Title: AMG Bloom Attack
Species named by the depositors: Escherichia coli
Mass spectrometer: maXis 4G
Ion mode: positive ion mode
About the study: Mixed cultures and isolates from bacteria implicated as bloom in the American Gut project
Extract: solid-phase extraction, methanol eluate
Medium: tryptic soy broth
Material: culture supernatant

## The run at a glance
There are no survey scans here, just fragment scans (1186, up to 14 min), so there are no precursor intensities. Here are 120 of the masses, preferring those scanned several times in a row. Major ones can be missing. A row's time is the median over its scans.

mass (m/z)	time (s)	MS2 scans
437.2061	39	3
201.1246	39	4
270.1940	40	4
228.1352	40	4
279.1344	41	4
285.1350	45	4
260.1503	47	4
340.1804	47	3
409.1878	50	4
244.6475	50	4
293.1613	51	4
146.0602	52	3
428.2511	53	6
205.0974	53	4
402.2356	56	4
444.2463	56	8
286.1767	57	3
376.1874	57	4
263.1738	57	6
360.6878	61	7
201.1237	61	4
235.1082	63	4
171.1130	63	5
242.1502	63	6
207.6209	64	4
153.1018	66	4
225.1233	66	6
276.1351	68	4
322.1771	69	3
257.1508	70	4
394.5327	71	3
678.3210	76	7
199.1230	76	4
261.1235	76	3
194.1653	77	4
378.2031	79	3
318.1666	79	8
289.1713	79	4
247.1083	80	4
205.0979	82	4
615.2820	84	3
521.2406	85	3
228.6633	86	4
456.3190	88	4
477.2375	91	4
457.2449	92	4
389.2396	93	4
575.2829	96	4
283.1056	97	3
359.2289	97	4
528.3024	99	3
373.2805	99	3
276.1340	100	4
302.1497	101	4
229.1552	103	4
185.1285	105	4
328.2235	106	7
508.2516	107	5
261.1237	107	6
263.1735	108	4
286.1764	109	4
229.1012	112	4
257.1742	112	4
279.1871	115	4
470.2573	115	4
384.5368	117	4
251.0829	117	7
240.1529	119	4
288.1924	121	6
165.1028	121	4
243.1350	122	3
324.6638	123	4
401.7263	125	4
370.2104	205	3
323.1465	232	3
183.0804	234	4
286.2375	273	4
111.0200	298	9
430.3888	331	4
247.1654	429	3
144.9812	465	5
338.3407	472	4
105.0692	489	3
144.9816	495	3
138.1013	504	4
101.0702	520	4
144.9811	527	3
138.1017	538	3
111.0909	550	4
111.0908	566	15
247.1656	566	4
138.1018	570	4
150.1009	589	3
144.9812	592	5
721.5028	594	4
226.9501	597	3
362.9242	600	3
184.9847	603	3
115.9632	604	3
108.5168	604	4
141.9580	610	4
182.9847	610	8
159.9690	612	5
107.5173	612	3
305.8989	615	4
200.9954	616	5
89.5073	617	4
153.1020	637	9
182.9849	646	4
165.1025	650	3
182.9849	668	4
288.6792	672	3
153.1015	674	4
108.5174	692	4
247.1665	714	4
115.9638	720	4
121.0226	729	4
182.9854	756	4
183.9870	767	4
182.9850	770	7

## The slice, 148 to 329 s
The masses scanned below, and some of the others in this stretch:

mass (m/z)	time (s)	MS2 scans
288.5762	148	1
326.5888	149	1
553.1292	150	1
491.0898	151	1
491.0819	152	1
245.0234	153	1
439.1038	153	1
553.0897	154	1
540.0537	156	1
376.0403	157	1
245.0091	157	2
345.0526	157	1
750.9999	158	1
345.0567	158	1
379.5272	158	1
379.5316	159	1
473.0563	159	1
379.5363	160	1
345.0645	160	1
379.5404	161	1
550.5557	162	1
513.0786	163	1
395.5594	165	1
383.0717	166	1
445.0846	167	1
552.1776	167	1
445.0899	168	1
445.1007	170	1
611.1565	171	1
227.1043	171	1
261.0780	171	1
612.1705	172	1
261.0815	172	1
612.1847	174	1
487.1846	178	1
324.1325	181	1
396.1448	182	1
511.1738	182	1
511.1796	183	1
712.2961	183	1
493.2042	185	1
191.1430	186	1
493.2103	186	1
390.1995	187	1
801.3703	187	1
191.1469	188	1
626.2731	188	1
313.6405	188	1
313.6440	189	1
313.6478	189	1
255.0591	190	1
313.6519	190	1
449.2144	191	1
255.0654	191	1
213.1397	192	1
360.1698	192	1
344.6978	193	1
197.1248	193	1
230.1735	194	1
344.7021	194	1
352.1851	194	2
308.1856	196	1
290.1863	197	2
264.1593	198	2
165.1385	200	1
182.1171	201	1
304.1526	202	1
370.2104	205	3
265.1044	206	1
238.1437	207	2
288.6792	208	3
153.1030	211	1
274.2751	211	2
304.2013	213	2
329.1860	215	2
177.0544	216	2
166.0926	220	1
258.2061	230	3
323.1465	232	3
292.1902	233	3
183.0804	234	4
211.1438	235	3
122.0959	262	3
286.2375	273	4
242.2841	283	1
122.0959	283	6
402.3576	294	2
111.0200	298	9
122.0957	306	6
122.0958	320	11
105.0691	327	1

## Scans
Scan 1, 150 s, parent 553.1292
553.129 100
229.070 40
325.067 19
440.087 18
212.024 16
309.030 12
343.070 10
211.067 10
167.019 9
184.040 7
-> Ranked ion formulas (unconfirmed): C23H25N2O14+, score 0.08.

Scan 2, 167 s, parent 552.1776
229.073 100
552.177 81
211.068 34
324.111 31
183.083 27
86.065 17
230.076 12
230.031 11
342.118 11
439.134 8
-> Ranked ion formulas (unconfirmed): C31H26N3O7+, score 0.12.

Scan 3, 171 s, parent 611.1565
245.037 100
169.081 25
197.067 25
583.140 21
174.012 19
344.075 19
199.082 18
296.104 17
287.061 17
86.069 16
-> Small ions: 86.069 C3H8N3+.

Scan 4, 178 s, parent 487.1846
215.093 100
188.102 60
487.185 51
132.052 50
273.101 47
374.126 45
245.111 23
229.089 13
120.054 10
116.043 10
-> Ion C21H24FN8O5+; neutral C21H23FN8O5, RDBE 14; structure open.
Annotated peaks: 487.185: C21H24FN8O5+ (precursor); 188.102: C7H14N3O3+; 120.054: C6H6N3+

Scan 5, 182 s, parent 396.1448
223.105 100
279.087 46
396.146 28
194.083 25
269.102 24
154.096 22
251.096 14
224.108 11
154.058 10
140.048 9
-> Ranked ion formulas (unconfirmed): C14H26N3O8S+, score 0.09.

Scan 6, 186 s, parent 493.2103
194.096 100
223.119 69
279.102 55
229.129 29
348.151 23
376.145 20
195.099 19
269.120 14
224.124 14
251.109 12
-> Ion C24H26FN8O3+; neutral C24H25FN8O3, RDBE 16; structure open.
Annotated peaks: 348.151: C21H19FN3O+; 269.120: C15H14FN4+; 251.109: C14H16FO3+

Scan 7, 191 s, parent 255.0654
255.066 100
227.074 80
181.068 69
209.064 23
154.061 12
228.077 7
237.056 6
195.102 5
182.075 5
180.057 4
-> Ion formula probably C15H11O4+.

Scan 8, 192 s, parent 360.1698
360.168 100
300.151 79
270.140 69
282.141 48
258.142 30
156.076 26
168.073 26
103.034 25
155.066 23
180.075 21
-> Not annotated.

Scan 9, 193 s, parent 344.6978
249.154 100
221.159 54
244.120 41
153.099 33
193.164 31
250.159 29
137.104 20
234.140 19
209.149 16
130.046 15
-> Unassigned.

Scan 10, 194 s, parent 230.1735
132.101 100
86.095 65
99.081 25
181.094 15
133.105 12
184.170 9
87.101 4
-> Ion C12H24NO3+, likely [M+H]+ of C12H23NO3; structure open. Likely class: Carboxylic acids and derivatives.
Annotated peaks: 184.170: C11H22NO+ (CH2O2 lost); 132.101: C6H14NO2+ (C6H10O lost); 99.081: C6H11O+; 86.095: C5H12N+

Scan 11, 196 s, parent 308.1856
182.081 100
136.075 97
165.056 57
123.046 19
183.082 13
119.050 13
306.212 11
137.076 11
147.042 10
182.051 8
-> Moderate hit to Tyr-C8:0, CCCCCCCC(=O)NC(Cc1ccc(O)cc1)C(=O)O; C17H25NO4 as [M+H]+. The formula is firmer than the structure. Belongs to Organic acids and derivatives > Carboxylic acids and derivatives.
Annotated peaks: 182.081: C9H12NO3+; 165.056: C9H9O3+; 147.042: C9H7O2+; 136.075: C8H10NO+; 119.050: C8H7O+

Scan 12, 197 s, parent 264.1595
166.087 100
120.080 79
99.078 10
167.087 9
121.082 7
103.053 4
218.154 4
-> [M+H]+, C15H21NO3, CCCCCC(=O)NC(Cc1ccccc1)C(=O)O, Phe-C6:0 [level 2].
Annotated peaks: 218.154: C14H20NO+ (CH2O2 lost); 166.087: C9H12NO2+ (*NC(Cc1ccccc1)C(=O)O); 120.080: C8H10N+ phenylalanine immonium; 103.053: C8H7+

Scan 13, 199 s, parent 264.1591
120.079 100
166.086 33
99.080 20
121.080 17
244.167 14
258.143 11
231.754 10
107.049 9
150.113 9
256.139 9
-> Ion C15H22NO3+, likely [M+H]+ of C15H21NO3; structure open. Likely class: Carboxylic acids and derivatives.
Annotated peaks: 166.086: C9H12NO2+ (C6H10O lost); 150.113: C6H16NO3+; 107.049: C7H7O+; 99.080: C6H11O+
Structure candidates for C15H21NO3 [M+H]+, most likely first: Phe-C6:0, CCCCCC(=O)NC(Cc1ccccc1)C(=O)O: 20%; 2-(4-methylpentanoylamino)-3-phenylpropanoic acid, CC(C)CCC(=O)NC(Cc1ccccc1)C(=O)O: 11%; something else: 69%

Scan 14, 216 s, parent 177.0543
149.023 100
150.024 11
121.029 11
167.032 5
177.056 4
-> Composition C10H9O3+; not identified further. Likely class: Benzene and substituted derivatives.
Annotated peaks: 177.056: C10H9O3+ (precursor); 149.023: C8H5O3+ (C2H4 lost); 121.029: C7H5O2+ (C3H4O lost)

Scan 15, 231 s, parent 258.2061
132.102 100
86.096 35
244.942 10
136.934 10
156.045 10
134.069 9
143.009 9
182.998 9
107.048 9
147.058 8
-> Ion C14H28NO3+, likely [M+H]+ of C14H27NO3; structure open. Likely class: Carboxylic acids and derivatives.
Annotated peaks: 132.102: C6H14NO2+; 107.048: C7H7O+; 86.096: C5H12N+
Structure candidates for C14H27NO3 [M+H]+, most likely first: Leu-C8:0, CCCCCCCC(=O)NC(CC(C)C)C(=O)O: 39%; something else: 61%

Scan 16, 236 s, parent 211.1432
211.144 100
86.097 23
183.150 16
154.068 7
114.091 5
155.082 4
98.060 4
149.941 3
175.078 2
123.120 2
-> Composition C11H19N2O2+; not identified further. Likely class: Carboxylic acids and derivatives.
Annotated peaks: 211.144: C11H19N2O2+ (precursor); 183.150: C10H19N2O+ (CO lost); 155.082: C7H11N2O2+ (C4H8 lost); 114.091: C6H12NO+ (C5H7NO lost); 98.060: C5H8NO+; 86.097: C5H12N+
Structure candidates for C11H18N2O2 [M+H]+, most likely first: Cyclo(proline-leucine), CC(C)CC1NC(=O)C2CCCN2C1=O: 25%; something else: 75%

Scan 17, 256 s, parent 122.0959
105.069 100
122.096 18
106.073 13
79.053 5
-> Composition C8H12N+; not identified further. Likely class: Benzene and substituted derivatives.
Annotated peaks: 122.096: C8H12N+ (precursor); 105.069: C8H9+ (NH3 lost); 79.053: C6H7+ (C2H5N lost)

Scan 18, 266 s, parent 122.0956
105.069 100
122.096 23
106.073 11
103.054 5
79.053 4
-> Composition C8H12N+; not identified further. Likely class: Benzene and substituted derivatives.
Annotated peaks: 122.096: C8H12N+ (precursor); 105.069: C8H9+ (NH3 lost); 79.053: C6H7+ (C2H5N lost)

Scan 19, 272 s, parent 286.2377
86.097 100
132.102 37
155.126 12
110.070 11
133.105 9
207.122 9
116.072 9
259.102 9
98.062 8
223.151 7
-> Ion C16H32NO3+, likely [M+H]+ of C16H31NO3; structure open. Likely class: Carboxylic acids and derivatives.
Annotated peaks: 132.102: C6H14NO2+; 116.072: C5H10NO2+; 86.097: C5H12N+
Structure candidates for C16H31NO3 [M+H]+, most likely first: Leu-C10:0, CCCCCCCCCC(=O)NC(CC(C)C)C(=O)O: 26%; 2-(decanoylamino)hexanoic acid, CCCCCCCCCC(=O)NC(CCCC)C(=O)O: 9%; 2-(decanoylamino)-3-methylpentanoic acid, CCCCCCCCCC(=O)NC(C(=O)O)C(C)CC (in silico): 4%; something else: 61%

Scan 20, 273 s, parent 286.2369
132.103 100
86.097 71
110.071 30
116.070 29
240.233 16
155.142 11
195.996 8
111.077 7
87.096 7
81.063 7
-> Level 3: C16H31NO3 | [M+H]+ | Leu-C10:0 or isomer | CCCCCCCCCC(=O)NC(CC(C)C)C(=O)O.
Annotated peaks: 240.233: C15H30NO+ (CH2O2 lost); 155.142: C10H19O+; 132.103: C6H14NO2+; 86.097: C5H12N+

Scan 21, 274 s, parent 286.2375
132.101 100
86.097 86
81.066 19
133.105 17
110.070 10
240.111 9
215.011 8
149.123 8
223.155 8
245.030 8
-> Ion C16H32NO3+, likely [M+H]+ of C16H31NO3; structure open. Likely class: Carboxylic acids and derivatives.
Annotated peaks: 132.101: C6H14NO2+; 86.097: C5H12N+

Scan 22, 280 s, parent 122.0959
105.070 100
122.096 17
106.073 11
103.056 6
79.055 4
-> Composition C8H12N+; not identified further. Likely class: Benzene and substituted derivatives.
Annotated peaks: 122.096: C8H12N+ (precursor); 105.070: C8H9+ (NH3 lost)

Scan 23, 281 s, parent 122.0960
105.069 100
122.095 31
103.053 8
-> Composition C8H12N+; not identified further. Likely class: Benzene and substituted derivatives.
Annotated peaks: 122.095: C8H12N+ (precursor); 105.069: C8H9+ (NH3 lost)

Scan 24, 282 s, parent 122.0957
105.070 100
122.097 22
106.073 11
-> Composition C8H12N+; not identified further. Likely class: Benzene and substituted derivatives.
Annotated peaks: 122.097: C8H12N+ (precursor); 105.070: C8H9+ (NH3 lost)

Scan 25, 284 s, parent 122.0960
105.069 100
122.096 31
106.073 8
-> Composition C8H12N+; not identified further. Likely class: Benzene and substituted derivatives.
Annotated peaks: 122.096: C8H12N+ (precursor); 105.069: C8H9+ (NH3 lost)

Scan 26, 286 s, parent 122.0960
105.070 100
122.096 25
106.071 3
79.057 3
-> Composition C8H12N+; not identified further.
Annotated peaks: 122.096: C8H12N+ (precursor); 105.070: C8H9+ (NH3 lost)

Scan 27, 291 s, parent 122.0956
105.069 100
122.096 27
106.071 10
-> Composition C8H12N+; not identified further. Likely class: Benzene and substituted derivatives.
Annotated peaks: 122.096: C8H12N+ (precursor); 105.069: C8H9+ (NH3 lost)

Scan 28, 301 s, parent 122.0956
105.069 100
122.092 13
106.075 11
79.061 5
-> Composition C8H12N+; not identified further. Likely class: Benzene and substituted derivatives.
Annotated peaks: 105.069: C8H9+ (NH3 lost)

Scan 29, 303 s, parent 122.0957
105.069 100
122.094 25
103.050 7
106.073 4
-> Composition C8H12N+; not identified further. Likely class: Benzene and substituted derivatives.
Annotated peaks: 105.069: C8H9+ (NH3 lost)

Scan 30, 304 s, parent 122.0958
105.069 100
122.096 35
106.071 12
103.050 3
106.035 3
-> Composition C8H12N+; not identified further. Likely class: Benzene and substituted derivatives.
Annotated peaks: 122.096: C8H12N+ (precursor); 105.069: C8H9+ (NH3 lost)

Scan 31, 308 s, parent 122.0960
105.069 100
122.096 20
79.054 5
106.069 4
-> Composition C8H12N+; not identified further. Likely class: Benzene and substituted derivatives.
Annotated peaks: 122.096: C8H12N+ (precursor); 105.069: C8H9+ (NH3 lost); 79.054: C6H7+ (C2H5N lost)

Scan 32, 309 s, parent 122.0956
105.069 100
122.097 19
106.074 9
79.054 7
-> Composition C8H12N+; not identified further. Likely class: Benzene and substituted derivatives.
Annotated peaks: 122.097: C8H12N+ (precursor); 105.069: C8H9+ (NH3 lost); 79.054: C6H7+ (C2H5N lost)

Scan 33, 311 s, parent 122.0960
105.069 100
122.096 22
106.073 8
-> Composition C8H12N+; not identified further. Likely class: Benzene and substituted derivatives.
Annotated peaks: 122.096: C8H12N+ (precursor); 105.069: C8H9+ (NH3 lost)

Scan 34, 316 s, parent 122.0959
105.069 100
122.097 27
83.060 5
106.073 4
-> Composition C8H12N+; not identified further. Likely class: Benzene and substituted derivatives.
Annotated peaks: 122.097: C8H12N+ (precursor); 105.069: C8H9+ (NH3 lost)

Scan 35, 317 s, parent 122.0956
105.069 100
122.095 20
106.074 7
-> Composition C8H12N+; not identified further. Likely class: Benzene and substituted derivatives.
Annotated peaks: 122.095: C8H12N+ (precursor); 105.069: C8H9+ (NH3 lost)

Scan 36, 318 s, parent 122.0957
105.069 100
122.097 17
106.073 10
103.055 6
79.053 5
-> Composition C8H12N+; not identified further. Likely class: Benzene and substituted derivatives.
Annotated peaks: 122.097: C8H12N+ (precursor); 105.069: C8H9+ (NH3 lost); 79.053: C6H7+ (C2H5N lost)

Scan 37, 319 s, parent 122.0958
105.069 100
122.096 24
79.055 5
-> Composition C8H12N+; not identified further. Likely class: Benzene and substituted derivatives.
Annotated peaks: 122.096: C8H12N+ (precursor); 105.069: C8H9+ (NH3 lost); 79.055: C6H7+ (C2H5N lost)

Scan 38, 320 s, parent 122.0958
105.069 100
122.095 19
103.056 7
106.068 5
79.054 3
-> Composition C8H12N+; not identified further. Likely class: Benzene and substituted derivatives.
Annotated peaks: 122.095: C8H12N+ (precursor); 105.069: C8H9+ (NH3 lost)

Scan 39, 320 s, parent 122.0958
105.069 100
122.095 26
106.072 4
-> Composition C8H12N+; not identified further. Likely class: Benzene and substituted derivatives.
Annotated peaks: 122.095: C8H12N+ (precursor); 105.069: C8H9+ (NH3 lost)

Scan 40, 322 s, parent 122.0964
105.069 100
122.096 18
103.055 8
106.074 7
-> Composition C8H12N+; not identified further. Likely class: Benzene and substituted derivatives.
Annotated peaks: 122.096: C8H12N+ (precursor); 105.069: C8H9+ (NH3 lost)

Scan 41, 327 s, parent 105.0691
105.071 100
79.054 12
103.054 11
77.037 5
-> Composition C8H9+; not identified further.
Annotated peaks: 105.071: C8H9+ (precursor); 79.054: C6H7+ (C2H2 lost); 77.037: C6H5+ (C2H4 lost)

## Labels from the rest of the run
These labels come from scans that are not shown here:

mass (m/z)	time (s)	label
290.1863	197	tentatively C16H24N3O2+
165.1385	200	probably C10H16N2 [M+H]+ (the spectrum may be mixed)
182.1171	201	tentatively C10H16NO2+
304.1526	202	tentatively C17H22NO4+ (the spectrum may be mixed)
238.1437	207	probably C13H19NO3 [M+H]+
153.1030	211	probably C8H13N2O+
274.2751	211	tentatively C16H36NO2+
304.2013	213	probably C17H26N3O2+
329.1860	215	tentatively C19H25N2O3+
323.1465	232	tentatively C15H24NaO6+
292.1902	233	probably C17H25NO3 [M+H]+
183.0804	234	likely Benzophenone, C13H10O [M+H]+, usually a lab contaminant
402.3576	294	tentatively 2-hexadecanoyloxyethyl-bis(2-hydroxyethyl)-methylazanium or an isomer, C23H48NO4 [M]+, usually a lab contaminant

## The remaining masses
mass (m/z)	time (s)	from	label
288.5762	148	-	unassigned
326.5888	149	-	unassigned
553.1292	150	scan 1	unassigned
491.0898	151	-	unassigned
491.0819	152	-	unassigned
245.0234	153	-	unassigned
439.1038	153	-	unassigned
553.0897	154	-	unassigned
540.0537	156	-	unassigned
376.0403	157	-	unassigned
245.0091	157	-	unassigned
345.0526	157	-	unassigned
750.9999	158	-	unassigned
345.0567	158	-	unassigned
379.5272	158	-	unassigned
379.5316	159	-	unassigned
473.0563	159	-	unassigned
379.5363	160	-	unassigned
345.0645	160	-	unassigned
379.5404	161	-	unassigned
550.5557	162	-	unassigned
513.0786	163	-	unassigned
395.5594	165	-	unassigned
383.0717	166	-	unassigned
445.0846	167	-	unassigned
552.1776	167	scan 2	unassigned
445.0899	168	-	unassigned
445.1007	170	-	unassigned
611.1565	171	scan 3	unassigned
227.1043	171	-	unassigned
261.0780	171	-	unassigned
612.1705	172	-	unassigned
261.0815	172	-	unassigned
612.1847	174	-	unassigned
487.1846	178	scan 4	C21H24FN8O5+
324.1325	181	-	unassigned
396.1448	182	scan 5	unassigned
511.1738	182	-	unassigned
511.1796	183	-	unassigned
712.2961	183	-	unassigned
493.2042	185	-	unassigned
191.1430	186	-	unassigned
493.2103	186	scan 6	C24H26FN8O3+
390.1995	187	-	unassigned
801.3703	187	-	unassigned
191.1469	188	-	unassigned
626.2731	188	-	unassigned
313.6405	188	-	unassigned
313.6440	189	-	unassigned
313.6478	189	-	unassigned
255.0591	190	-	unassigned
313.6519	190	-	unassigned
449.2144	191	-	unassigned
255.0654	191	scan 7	tentatively C15H11O4+
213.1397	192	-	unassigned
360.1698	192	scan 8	unassigned
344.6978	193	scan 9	unassigned
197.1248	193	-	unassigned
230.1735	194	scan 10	probably C12H23NO3 [M+H]+
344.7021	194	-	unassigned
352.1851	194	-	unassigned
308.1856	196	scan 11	tentatively Tyr-C8:0 or an isomer, C17H25NO4 [M+H]+
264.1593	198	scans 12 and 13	putatively Phe-C6:0, C15H21NO3 [M+H]+
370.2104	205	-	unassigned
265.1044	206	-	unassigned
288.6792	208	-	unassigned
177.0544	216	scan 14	C10H9O3+
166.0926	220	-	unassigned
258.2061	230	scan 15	probably C14H27NO3 [M+H]+
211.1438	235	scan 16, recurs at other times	C11H19N2O2+ (perhaps background, or a peak's tail)
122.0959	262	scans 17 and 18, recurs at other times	C8H12N+ (perhaps background, or a peak's tail)
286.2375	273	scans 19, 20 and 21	tentatively Leu-C10:0 or an isomer, C16H31NO3 [M+H]+
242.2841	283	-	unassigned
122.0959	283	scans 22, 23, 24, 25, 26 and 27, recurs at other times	C8H12N+ (perhaps background, or a peak's tail)
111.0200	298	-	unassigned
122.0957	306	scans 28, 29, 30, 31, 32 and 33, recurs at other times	C8H12N+ (perhaps background, or a peak's tail)
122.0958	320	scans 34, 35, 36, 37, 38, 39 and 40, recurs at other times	C8H12N+ (perhaps background, or a peak's tail)
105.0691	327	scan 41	C8H9+